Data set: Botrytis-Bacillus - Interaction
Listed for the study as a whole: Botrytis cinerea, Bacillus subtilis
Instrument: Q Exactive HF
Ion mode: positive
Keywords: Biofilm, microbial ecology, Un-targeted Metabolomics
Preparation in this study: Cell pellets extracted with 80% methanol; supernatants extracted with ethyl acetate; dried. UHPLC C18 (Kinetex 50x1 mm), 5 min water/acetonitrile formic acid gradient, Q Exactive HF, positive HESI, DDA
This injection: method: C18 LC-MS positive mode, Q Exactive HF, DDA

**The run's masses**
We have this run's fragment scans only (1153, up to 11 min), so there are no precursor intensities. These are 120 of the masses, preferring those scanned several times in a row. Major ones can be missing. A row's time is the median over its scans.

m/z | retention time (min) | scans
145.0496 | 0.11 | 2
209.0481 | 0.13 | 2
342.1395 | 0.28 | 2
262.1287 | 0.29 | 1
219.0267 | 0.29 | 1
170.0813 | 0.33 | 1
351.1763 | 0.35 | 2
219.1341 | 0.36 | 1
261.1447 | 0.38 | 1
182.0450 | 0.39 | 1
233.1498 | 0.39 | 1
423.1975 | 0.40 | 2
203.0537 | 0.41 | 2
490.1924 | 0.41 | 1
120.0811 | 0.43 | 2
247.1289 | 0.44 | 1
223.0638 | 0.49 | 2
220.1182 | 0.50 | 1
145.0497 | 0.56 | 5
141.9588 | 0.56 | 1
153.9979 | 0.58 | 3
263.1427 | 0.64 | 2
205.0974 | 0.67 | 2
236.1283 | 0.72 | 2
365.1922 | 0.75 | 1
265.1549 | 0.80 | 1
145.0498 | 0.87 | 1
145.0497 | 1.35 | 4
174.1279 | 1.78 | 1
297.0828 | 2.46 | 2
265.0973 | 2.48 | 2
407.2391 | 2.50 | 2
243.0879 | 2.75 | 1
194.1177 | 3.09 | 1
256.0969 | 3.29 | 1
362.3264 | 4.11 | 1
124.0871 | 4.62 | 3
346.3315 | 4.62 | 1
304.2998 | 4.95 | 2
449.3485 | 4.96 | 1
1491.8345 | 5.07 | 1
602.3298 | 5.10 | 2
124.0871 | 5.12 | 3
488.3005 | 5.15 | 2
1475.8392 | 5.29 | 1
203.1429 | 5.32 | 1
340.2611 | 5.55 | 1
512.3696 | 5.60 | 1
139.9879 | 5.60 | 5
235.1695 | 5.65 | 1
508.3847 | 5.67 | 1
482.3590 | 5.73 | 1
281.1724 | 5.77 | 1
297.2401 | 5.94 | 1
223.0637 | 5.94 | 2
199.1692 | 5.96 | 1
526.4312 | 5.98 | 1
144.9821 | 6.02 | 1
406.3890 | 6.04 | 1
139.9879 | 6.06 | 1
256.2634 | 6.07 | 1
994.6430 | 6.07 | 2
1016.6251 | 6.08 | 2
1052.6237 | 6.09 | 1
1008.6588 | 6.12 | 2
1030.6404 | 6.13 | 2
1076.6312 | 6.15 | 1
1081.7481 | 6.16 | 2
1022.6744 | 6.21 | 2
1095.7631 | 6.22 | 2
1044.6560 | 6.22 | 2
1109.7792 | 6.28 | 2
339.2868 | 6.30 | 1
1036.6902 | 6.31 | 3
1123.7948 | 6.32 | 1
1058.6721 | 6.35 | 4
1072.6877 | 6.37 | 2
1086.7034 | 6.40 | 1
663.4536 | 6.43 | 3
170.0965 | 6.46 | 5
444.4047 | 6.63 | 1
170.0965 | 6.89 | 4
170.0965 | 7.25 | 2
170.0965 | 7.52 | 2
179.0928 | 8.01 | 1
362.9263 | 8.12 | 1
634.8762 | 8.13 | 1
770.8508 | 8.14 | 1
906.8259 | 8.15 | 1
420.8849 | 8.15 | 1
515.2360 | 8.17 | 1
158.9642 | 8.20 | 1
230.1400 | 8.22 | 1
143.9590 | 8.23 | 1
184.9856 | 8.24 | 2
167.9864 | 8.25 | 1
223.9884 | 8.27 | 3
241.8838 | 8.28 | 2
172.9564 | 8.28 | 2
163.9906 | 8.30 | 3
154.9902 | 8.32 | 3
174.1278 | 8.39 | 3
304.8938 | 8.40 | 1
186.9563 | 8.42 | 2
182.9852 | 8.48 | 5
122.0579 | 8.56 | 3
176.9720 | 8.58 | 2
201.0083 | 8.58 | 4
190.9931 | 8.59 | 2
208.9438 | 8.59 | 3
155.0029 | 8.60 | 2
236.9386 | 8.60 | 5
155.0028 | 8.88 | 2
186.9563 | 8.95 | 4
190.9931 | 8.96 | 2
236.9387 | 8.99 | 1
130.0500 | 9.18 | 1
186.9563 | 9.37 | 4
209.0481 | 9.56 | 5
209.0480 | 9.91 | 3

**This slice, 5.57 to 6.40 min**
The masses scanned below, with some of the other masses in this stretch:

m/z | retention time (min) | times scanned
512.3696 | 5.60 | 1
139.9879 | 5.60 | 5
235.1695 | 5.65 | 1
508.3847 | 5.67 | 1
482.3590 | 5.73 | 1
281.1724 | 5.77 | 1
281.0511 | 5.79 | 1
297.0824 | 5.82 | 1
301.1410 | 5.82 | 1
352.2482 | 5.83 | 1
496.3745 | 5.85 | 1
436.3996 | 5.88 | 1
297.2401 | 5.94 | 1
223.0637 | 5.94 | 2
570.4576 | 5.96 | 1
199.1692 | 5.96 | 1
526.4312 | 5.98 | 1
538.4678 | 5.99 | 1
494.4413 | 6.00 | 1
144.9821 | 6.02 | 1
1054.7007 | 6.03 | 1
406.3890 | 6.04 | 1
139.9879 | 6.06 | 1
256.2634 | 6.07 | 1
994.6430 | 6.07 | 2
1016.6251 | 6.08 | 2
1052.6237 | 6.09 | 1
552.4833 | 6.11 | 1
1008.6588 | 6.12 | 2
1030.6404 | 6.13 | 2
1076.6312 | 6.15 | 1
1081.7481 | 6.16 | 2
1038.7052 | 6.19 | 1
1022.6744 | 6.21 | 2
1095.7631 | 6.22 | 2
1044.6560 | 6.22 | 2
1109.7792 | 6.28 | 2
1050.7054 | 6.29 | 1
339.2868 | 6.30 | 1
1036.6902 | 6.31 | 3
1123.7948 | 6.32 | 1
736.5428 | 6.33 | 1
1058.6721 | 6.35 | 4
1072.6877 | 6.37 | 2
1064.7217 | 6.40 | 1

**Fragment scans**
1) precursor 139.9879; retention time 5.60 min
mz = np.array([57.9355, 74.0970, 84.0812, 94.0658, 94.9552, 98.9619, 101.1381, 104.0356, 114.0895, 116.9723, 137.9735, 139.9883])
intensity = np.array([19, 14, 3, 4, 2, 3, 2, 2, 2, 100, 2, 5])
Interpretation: Reads as inorganic or metal-containing ion.

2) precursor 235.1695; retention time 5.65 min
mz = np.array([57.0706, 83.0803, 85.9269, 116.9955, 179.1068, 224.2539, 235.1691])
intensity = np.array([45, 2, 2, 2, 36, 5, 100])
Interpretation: [M+H]+ of C15H22O2; best candidate, uncertain: 3,5-Ditert-butyl-4-hydroxybenzaldehyde, CC(C)(C)c1cc(C=O)cc(C(C)(C)C)c1O.
Assigned peaks:
  57.0706: C4H9+
  179.1068: C11H15O2+ loss of C4H8
  235.1691: C15H23O2+ (precursor)
Ranked candidates for C15H22O2 [M+H]+:
  3,5-Ditert-butyl-4-hydroxybenzaldehyde, CC(C)(C)c1cc(C=O)cc(C(C)(C)C)c1O 0.55
  3,5-Di-tert-butylsalicylaldehyde, CC(C)(C)c1cc(C=O)c(O)c(C(C)(C)C)c1 0.11
  2-methylpropyl 4-tert-butylbenzoate, CC(C)COC(=O)c1ccc(C(C)(C)C)cc1 0.03
  none of these 0.31

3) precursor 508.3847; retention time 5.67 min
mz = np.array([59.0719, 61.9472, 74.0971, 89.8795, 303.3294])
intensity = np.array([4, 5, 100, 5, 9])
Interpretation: Low-mass fragments fit 74.0971 C4H12N+. Ranked ion formulas (unconfirmed): C26H54NO8+, score 0.40.

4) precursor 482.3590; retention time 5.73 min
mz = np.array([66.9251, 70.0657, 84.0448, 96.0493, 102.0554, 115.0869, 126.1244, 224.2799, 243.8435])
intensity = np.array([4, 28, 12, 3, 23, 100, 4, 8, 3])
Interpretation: Ion formula probably C26H48N3O5+.
Assigned peaks:
  70.0657: C4H8N+
  84.0448: C4H6NO+
  102.0554: C4H8NO2+
  115.0869: C5H11N2O+

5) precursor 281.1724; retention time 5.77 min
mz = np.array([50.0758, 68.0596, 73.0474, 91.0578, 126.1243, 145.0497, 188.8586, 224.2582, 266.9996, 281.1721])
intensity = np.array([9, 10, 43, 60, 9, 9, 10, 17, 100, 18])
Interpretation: Reads as siloxane background ion.

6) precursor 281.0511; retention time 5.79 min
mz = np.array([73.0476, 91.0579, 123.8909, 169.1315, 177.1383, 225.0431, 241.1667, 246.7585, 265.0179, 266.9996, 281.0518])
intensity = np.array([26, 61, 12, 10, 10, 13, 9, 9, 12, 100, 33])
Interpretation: Reads as siloxane background ion.

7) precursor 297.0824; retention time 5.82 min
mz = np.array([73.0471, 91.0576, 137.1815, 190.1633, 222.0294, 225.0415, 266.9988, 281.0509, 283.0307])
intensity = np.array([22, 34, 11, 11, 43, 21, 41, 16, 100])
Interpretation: Probably not a sample metabolite as such: iron adduct ion, FeC10H25O4S+.

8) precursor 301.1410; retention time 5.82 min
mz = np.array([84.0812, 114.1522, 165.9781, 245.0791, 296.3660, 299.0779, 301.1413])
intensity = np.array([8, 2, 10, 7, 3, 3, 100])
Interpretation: Neutral losses: C4H8 to 245.0791. Low-mass fragments fit 84.0812 C5H10N+.

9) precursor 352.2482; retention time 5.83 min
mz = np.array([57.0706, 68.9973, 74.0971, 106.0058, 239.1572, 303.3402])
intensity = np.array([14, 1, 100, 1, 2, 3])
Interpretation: Ion formula probably C20H34NO4+.
Assigned peaks:
  57.0706: C4H9+
  74.0971: C4H12N+

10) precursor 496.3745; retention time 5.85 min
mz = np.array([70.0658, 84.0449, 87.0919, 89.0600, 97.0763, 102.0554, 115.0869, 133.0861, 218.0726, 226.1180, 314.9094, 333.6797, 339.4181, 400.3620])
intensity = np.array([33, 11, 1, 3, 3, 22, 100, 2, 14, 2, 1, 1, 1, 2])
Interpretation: Ion formula probably C27H50N3O5+.
Assigned peaks:
  70.0658: C4H8N+
  84.0449: C4H6NO+
  102.0554: C4H8NO2+
  115.0869: C5H11N2O+

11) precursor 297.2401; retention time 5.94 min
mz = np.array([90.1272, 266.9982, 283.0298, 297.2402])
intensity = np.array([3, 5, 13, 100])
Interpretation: Reads as siloxane background ion. This scan alone may not settle the call.

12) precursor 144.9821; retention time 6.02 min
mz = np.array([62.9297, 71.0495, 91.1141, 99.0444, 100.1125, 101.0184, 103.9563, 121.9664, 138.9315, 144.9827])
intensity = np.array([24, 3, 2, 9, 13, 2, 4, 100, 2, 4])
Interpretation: Reads as inorganic or metal-containing ion.

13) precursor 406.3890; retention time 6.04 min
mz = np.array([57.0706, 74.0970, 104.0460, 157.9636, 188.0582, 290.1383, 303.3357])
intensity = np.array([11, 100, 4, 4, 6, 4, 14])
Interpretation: Ion formula probably C23H52NO4+. This scan alone may not settle the call.
Assigned peaks:
  57.0706: C4H9+
  74.0970: C4H12N+

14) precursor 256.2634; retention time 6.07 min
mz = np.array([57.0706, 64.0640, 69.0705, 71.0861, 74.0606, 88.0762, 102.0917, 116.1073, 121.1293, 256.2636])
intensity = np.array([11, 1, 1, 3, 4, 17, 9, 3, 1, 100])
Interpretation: Likely Palmitamide, CCCCCCCCCCCCCCCC(N)=O or a close isomer (C16H33NO, [M+H]+). Class: Fatty Acyls.
Assigned peaks:
  57.0706: C4H9+
  69.0705: C5H9+
  71.0861: C5H11+
  74.0606: C3H8NO+
  88.0762: C4H10NO+
  102.0917: C5H12NO+
  116.1073: C6H14NO+
  256.2636: C16H34NO+ (precursor)

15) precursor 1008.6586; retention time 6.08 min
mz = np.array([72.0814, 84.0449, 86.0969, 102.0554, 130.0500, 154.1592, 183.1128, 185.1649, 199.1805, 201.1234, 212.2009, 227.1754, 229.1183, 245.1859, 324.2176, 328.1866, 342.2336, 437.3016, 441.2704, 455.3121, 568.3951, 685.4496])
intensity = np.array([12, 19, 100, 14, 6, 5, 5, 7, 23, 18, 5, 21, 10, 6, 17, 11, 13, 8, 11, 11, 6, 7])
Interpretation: C51H90N7O13+; most likely C51H89N7O13 as [M+H]+. No structure assigned. Class: Peptidomimetics.
Assigned peaks:
  72.0814: C4H10N+
  84.0449: C4H6NO+
  86.0969: C5H12N+
  102.0554: C4H8NO2+
  130.0500: C5H8NO3+
  154.1592: C10H20N+
  183.1128: C9H15N2O2+
  185.1649: C10H21N2O+
  199.1805: C11H23N2O+
  201.1234: C9H17N2O3+
  212.2009: C13H26NO+
  227.1754: C12H23N2O2+
  229.1183: C10H17N2O4+
  245.1859: C12H25N2O3+
  324.2176: C18H30NO4+
  328.1866: C15H26N3O5+
  437.3016: C24H41N2O5+
  455.3121: C24H43N2O6+

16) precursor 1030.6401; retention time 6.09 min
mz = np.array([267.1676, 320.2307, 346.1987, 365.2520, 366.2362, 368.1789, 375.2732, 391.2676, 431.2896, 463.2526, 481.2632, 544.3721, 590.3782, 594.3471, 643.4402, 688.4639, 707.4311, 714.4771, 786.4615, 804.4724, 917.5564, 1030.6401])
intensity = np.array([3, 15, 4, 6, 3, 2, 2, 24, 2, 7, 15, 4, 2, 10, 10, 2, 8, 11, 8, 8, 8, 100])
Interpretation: Elutes with scan 15, and together they fit one molecule, C51H89N7O13, as [M+H]+ there and [M+Na]+ here. The ion is then C51H89N7NaO13+.
Assigned peaks:
  917.5564: C45H78N6NaO12+
  1030.6401: C51H89N7NaO13+ (precursor)
Ranked candidates for C51H89N7O13 [M+Na]+:
  Surfactin A, CC(C)CCCCCCCC1CC(=O)NC(CCC(=O)O)C(=O)NC(CC(C)C)C(=O)NC(CC(C)C)C(=O)NC(C(C)C)C(=O)NC(CC(=O)O)C(=O)NC(CC(C)C)C(=O)NC(CC(C)C)C(=O)O1 0.26
  CCC(C)CCCCCCC1CC(=O)NC(CCC(=O)O)C(=O)NC(CC(C)C)C(=O)NC(CC(C)C)C(=O)NC(C(C)C)C(=O)NC(CC(=O)O)C(=O)NC(CC(C)C)C(=O)NC(C(C)CC)C(=O)O1 0.13
  CCC(C)C1NC(=O)C(CC(C)C)NC(=O)C(CC(=O)O)NC(=O)C(C(C)C)NC(=O)C(CC(C)C)NC(=O)C(CC(C)C)NC(=O)C(CCC(=O)O)NC(=O)CC(CCCCCCCC(C)C)OC1=O 0.12
  Gageostatin C, CCC(C)CC(C)CCCC=CC(=O)NC(CCC(=O)O)C(=O)NC(CC(C)C)C(=O)NC(CC(C)C)C(=O)NC(C(=O)NC(CC(=O)O)C(=O)NC(CC(C)C)C(=O)NC(CC(C)C)C(=O)O)C(C)C 0.10
  CCC(C)CCCCCCC1CC(=O)NC(CCC(=O)O)C(=O)NC(CC(C)C)C(=O)NC(CC(C)C)C(=O)NC(C(C)C)C(=O)NC(CC(=O)O)C(=O)NC(CC(C)C)C(=O)NC(CC(C)C)C(=O)O1 0.09
  none of these 0.30

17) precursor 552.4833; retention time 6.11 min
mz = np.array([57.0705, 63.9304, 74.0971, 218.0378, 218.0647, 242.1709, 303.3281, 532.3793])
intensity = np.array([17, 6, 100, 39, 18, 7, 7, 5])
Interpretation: Low-mass fragments fit 74.0971 C4H12N+, 57.0705 C4H9+.

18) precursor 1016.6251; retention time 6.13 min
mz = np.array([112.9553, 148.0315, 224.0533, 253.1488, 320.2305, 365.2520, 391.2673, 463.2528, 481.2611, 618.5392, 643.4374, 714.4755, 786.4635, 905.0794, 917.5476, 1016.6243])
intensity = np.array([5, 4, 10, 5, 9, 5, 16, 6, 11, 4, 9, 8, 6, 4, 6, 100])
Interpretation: Ion formula probably C50H87N7NaO13+. Class: Peptidomimetics.
Assigned peaks:
  320.2305: C13H30N5O4+
  391.2673: C16H35N6O5+
  1016.6243: C50H87N7NaO13+ (precursor)

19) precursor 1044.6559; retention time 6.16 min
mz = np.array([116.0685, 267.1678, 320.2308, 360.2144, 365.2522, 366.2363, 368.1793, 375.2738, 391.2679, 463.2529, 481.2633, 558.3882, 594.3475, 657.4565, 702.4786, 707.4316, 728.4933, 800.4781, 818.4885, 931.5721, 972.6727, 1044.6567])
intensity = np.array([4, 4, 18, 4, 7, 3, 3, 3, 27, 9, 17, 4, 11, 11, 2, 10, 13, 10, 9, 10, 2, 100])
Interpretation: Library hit: Surfactin B; C52H91N7O13; [M+Na]+; CC(C)CCCCCCCCC1CC(=O)NC(CCC(=O)O)C(=O)NC(CC(C)C)C(=O)NC(CC(C)C)C(=O)NC(C(C)C)C(=O)NC(CC(=O)O)C(=O)NC(CC(C)C)C(=O)NC(CC(C)C)C(=O)O1. Branching and double-bond position are not determined by this spectrum. Class: Organic acids and derivatives / Peptidomimetics.
Assigned peaks:
  931.5721: C46H80N6NaO12+
  1044.6567: C52H91N7NaO13+ (precursor)

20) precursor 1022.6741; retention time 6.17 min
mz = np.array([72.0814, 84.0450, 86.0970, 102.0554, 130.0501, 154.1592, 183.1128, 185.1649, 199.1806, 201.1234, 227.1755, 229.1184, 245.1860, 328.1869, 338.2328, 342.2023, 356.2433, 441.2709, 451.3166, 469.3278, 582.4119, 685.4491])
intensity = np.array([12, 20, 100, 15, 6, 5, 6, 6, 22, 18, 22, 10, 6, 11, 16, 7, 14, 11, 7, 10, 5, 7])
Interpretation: Comes out with scan 19, and the two masses fit one molecule, C52H91N7O13, as [M+Na]+ there and [M+H]+ here. So this ion is probably C52H92N7O13+.
Assigned peaks:
  72.0814: C4H10N+
  84.0450: C4H6NO+
  86.0970: C5H12N+
  102.0554: C4H8NO2+
  130.0501: C5H8NO3+
  154.1592: C10H20N+
  183.1128: C9H15N2O2+
  185.1649: C10H21N2O+
  199.1806: C11H23N2O+
  201.1234: C9H17N2O3+
  227.1755: C12H23N2O2+
  229.1184: C10H17N2O4+
  245.1860: C12H25N2O3+
  328.1869: C15H26N3O5+
  338.2328: C19H32NO4+
  342.2023: C16H28N3O5+
  356.2433: C19H34NO5+
  469.3278: C25H45N2O6+
  582.4119: C31H56N3O7+

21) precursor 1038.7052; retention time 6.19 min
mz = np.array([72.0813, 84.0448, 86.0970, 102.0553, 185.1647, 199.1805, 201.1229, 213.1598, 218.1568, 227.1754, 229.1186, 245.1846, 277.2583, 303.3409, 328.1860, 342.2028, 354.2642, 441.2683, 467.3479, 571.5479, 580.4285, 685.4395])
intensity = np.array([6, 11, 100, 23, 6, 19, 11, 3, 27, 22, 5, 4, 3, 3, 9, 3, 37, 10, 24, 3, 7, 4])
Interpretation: [M+H]+ of C53H95N7O13; a weak lead is CC(C)CCCCCCCCCCCC(=O)NC(CCC(=O)O)C(=O)NC(CC(C)C)C(=O)NC(CC(C)C)C(=O)NC(C(=O)NC(CC(=O)O)C(=O)NC(CC(C)C)C(=O)NC(CC(C)C)C(=O)O)C(C)C or something close to it. Class: Carboxylic acids and derivatives.
Assigned peaks:
  72.0813: C4H10N+
  84.0448: C4H6NO+
  86.0970: C5H12N+
  102.0553: C4H8NO2+
  185.1647: C10H21N2O+
  199.1805: C11H23N2O+
  227.1754: C12H23N2O2+
  229.1186: C10H17N2O4+
  354.2642: C20H36NO4+
  441.2683: C16H37N6O8+
  580.4285: C27H58N5O8+
  685.4395: C34H61N4O10+
Ranked candidates for C53H95N7O13 [M+H]+:
  CC(C)CCCCCCCCCCCC(=O)NC(CCC(=O)O)C(=O)NC(CC(C)C)C(=O)NC(CC(C)C)C(=O)NC(C(=O)NC(CC(=O)O)C(=O)NC(CC(C)C)C(=O)NC(CC(C)C)C(=O)O)C(C)C 0.24
  CCCCCCCCCCCCCCC(=O)NC(CCC(=O)O)C(=O)NC(CC(C)C)C(=O)NC(CC(C)C)C(=O)NC(C(=O)NC(CC(=O)O)C(=O)NC(CC(C)C)C(=O)NC(CC(C)C)C(=O)O)C(C)C (in silico) 0.03
  none of these 0.73

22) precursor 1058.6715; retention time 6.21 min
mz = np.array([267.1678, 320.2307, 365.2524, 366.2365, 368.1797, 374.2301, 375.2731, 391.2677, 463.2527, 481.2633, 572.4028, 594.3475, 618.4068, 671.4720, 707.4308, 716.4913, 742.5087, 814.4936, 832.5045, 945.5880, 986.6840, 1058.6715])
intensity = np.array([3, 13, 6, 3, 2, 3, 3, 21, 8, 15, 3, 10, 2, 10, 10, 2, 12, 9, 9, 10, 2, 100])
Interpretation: C53H93N7NaO13+; most likely C53H93N7O13 as [M+Na]+. No structure assigned. Class: Peptidomimetics.
Assigned peaks:
  945.5880: C47H82N6NaO12+
  1058.6715: C53H93N7NaO13+ (precursor)

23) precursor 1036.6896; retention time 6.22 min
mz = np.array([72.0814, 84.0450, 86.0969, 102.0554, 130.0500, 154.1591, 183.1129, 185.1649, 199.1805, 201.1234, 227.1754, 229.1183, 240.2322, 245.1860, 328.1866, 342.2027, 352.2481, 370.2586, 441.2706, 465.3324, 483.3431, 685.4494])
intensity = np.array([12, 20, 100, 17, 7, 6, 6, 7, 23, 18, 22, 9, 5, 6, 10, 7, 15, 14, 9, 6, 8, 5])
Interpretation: Comes out with scan 22, and together they fit one molecule, C53H93N7O13, as [M+Na]+ there and [M+H]+ here. The ion is then C53H94N7O13+.
Assigned peaks:
  72.0814: C4H10N+
  84.0450: C4H6NO+
  86.0969: C5H12N+
  102.0554: C4H8NO2+
  130.0500: C5H8NO3+
  154.1591: C10H20N+
  183.1129: C9H15N2O2+
  185.1649: C10H21N2O+
  199.1805: C11H23N2O+
  201.1234: C9H17N2O3+
  227.1754: C12H23N2O2+
  229.1183: C10H17N2O4+
  240.2322: C15H30NO+
  245.1860: C12H25N2O3+
  328.1866: C15H26N3O5+
  342.2027: C16H28N3O5+
  352.2481: C20H34NO4+
  465.3324: C26H45N2O5+
  483.3431: C26H47N2O6+

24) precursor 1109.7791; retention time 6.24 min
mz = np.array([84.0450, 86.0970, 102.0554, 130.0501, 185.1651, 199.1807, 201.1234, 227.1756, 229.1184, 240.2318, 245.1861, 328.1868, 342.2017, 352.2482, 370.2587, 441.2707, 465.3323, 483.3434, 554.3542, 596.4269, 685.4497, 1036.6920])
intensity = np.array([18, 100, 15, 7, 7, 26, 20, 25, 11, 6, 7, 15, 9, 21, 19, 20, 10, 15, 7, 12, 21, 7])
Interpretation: C57H105N8O13+; most likely C57H101N7O13 as [M+NH4]+. No structure assigned. Class: Peptidomimetics.
Assigned peaks:
  84.0450: C4H6NO+
  86.0970: C5H12N+
  102.0554: C4H8NO2+
  130.0501: C5H8NO3+
  185.1651: C10H21N2O+
  199.1807: C11H23N2O+
  201.1234: C9H17N2O3+
  227.1756: C12H23N2O2+
  229.1184: C10H17N2O4+
  245.1861: C12H25N2O3+
  328.1868: C15H26N3O5+
  352.2482: C20H34NO4+
  370.2587: C20H36NO5+
  483.3434: C26H47N2O6+
  1036.6920: C53H94N7O13+ loss of C4H11N

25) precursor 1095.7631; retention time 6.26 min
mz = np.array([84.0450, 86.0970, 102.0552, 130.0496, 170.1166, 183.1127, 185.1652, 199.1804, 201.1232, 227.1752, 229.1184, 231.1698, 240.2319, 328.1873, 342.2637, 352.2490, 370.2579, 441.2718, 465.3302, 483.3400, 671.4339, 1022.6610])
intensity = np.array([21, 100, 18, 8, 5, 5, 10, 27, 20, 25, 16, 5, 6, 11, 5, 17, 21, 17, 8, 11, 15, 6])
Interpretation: Ion formula probably C56H103N8O13+.
Assigned peaks:
  84.0450: C4H6NO+
  86.0970: C5H12N+
  102.0552: C4H8NO2+
  130.0496: C5H8NO3+
  183.1127: C9H15N2O2+
  185.1652: C10H21N2O+
  199.1804: C11H23N2O+
  201.1232: C9H17N2O3+
  227.1752: C12H23N2O2+
  229.1184: C10H17N2O4+
  240.2319: C15H30NO+
  328.1873: C15H26N3O5+
  352.2490: C20H34NO4+
  370.2579: C16H32N7O3+

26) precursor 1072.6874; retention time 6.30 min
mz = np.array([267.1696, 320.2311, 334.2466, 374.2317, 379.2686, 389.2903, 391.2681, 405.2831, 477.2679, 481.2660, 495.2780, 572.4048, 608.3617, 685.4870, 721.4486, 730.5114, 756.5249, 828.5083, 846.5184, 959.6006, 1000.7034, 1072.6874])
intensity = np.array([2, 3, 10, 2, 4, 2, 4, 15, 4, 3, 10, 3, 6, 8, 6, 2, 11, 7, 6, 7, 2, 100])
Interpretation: [M+Na]+ of C54H95N7O13; a weak lead is CC(C)CCCCCCCCCCC1CC(O)=NC(CCC(=O)O)C(O)=NC(CC(C)C)C(O)=NC(CC(C)C)C(O)=NC(CC(C)C)C(O)=NC(CC(=O)O)C(O)=NC(CC(C)C)C(O)=NC(C(C)C)C(=O)O1 or something close to it. Class: Peptidomimetics.
Assigned peaks:
  405.2831: C17H37N6O5+
  959.6006: C51H83N4O13+
  1000.7034: C52H95N7NaO10+ loss of C2O3
  1072.6874: C54H95N7NaO13+ (precursor)

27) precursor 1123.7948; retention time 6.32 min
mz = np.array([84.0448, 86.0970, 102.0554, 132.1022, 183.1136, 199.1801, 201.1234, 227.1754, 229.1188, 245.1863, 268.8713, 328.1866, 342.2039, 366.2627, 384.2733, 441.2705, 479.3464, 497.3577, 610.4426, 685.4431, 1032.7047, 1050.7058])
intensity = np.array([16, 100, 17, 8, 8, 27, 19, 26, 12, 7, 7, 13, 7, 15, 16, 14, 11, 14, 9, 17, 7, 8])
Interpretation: C58H107N8O13+; most likely C58H103N7O13 as [M+NH4]+. No structure assigned.
Assigned peaks:
  84.0448: C4H6NO+
  86.0970: C5H12N+
  102.0554: C4H8NO2+
  132.1022: C6H14NO2+
  183.1136: C9H15N2O2+
  199.1801: C11H23N2O+
  201.1234: C9H17N2O3+
  227.1754: C12H23N2O2+
  229.1188: C10H17N2O4+
  245.1863: C12H25N2O3+
  328.1866: C15H26N3O5+
  366.2627: C17H32N7O2+
  384.2733: C17H34N7O3+
  497.3577: C23H45N8O4+
  685.4431: C39H61N2O8+
  1050.7058: C54H96N7O13+ loss of C4H11N

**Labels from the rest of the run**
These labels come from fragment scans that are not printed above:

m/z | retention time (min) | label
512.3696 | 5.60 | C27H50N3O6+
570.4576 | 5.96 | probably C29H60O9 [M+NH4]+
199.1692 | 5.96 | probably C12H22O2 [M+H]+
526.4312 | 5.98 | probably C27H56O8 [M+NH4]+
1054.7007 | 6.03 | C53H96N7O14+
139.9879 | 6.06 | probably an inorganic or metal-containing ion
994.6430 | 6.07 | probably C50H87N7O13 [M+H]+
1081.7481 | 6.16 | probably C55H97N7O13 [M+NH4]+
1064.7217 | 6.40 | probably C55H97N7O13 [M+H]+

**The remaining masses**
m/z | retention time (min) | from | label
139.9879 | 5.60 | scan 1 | probably an inorganic or metal-containing ion
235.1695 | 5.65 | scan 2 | tentatively 3,5-Ditert-butyl-4-hydroxybenzaldehyde, C15H22O2 [M+H]+, usually a lab contaminant
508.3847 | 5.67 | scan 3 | unassigned
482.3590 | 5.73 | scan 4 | tentatively C26H48N3O5+
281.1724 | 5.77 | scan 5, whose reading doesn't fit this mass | unassigned
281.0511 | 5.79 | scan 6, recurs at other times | probably a siloxane background ion (perhaps background, or a peak's tail)
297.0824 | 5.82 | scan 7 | probably an iron adduct ion
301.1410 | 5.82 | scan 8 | unassigned
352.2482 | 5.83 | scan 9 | tentatively C20H34NO4+
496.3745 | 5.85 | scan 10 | tentatively C27H50N3O5+
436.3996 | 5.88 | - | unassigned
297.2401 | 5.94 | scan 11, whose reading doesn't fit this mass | unassigned
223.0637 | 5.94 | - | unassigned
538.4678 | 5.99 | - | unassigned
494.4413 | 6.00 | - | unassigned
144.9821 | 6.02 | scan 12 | probably an inorganic or metal-containing ion
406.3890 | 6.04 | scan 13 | tentatively C23H52NO4+
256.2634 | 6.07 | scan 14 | likely Palmitamide or an isomer, C16H33NO [M+H]+, usually a lab contaminant
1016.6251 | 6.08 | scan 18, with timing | probably [M+Na]+ of the molecule that gives 994.6430 (C50H87N7O13)
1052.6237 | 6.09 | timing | probably [M+2Na-H]+ of the molecule that gives 1008.6588 (C51H89N7O13)
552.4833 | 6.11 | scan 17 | unassigned
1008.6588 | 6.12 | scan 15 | probably C51H89N7O13 [M+H]+
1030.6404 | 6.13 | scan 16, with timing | probably [M+Na]+ of the molecule that gives 1008.6588 (C51H89N7O13)
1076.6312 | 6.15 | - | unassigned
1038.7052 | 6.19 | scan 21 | tentatively CC(C)CCCCCCCCCCCC(=O)NC(CCC(=O)O)C(=O)NC(CC(C)C)C(=O)NC(CC(C)C)C(=O)NC(C(=O)NC(CC(=O)O)C(=O)NC(CC(C)C)C(=O)NC(CC(C)C)C(=O)O)C(C)C or an isomer, C53H95N7O13 [M+H]+
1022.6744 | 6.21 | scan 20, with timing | probably [M+H]+ of the molecule that gives 1044.6560 (putatively Surfactin B or an isomer)
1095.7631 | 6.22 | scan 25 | tentatively C56H103N8O13+
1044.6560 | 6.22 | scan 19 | putatively Surfactin B or an isomer, C52H91N7O13 [M+Na]+
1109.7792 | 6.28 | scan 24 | probably C57H101N7O13 [M+NH4]+
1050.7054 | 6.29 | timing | probably [M+H]+ of the molecule that gives 1072.6877 (C54H95N7O13)
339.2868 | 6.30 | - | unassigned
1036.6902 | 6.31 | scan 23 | probably C53H93N7O13 [M+H]+
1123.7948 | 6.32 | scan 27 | probably C58H103N7O13 [M+NH4]+
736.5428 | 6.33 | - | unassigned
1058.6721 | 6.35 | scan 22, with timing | probably [M+Na]+ of the molecule that gives 1036.6902 (C53H93N7O13)
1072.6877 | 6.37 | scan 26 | tentatively CC(C)CCCCCCCCCCC1CC(O)=NC(CCC(=O)O)C(O)=NC(CC(C)C)C(O)=NC(CC(C)C)C(O)=NC(CC(C)C)C(O)=NC(CC(=O)O)C(O)=NC(CC(C)C)C(O)=NC(C(C)C)C(=O)O1 or an isomer, C54H95N7O13 [M+Na]+

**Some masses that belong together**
- At 6.07 min, 2 masses probably come from one molecule, C50H87N7O13: 994.6430 [M+H]+ and 1016.6251 [M+Na]+.
- At 6.12 min, 3 masses probably come from one molecule, C51H89N7O13: 1008.6588 [M+H]+, 1030.6404 [M+Na]+ and 1052.6237 [M+2Na-H]+.
- At 6.22 min, 2 masses probably come from one molecule, putatively Surfactin B or an isomer (C52H91N7O13): 1044.6560 [M+Na]+ and 1022.6744 [M+H]+.
- At 6.31 min, 2 masses probably come from one molecule, C53H93N7O13: 1036.6902 [M+H]+ and 1058.6721 [M+Na]+.
- At 6.37 min, 2 masses probably come from one molecule, tentatively CC(C)CCCCCCCCCCC1CC(O)=NC(CCC(=O)O)C(O)=NC(CC(C)C)C(O)=NC(CC(C)C)C(O)=NC(CC(C)C)C(O)=NC(CC(=O)O)C(O)=NC(CC(C)C)C(O)=NC(C(C)C)C(=O)O1 or an isomer (C54H95N7O13): 1072.6877 [M+Na]+ and 1050.7054 [M+H]+.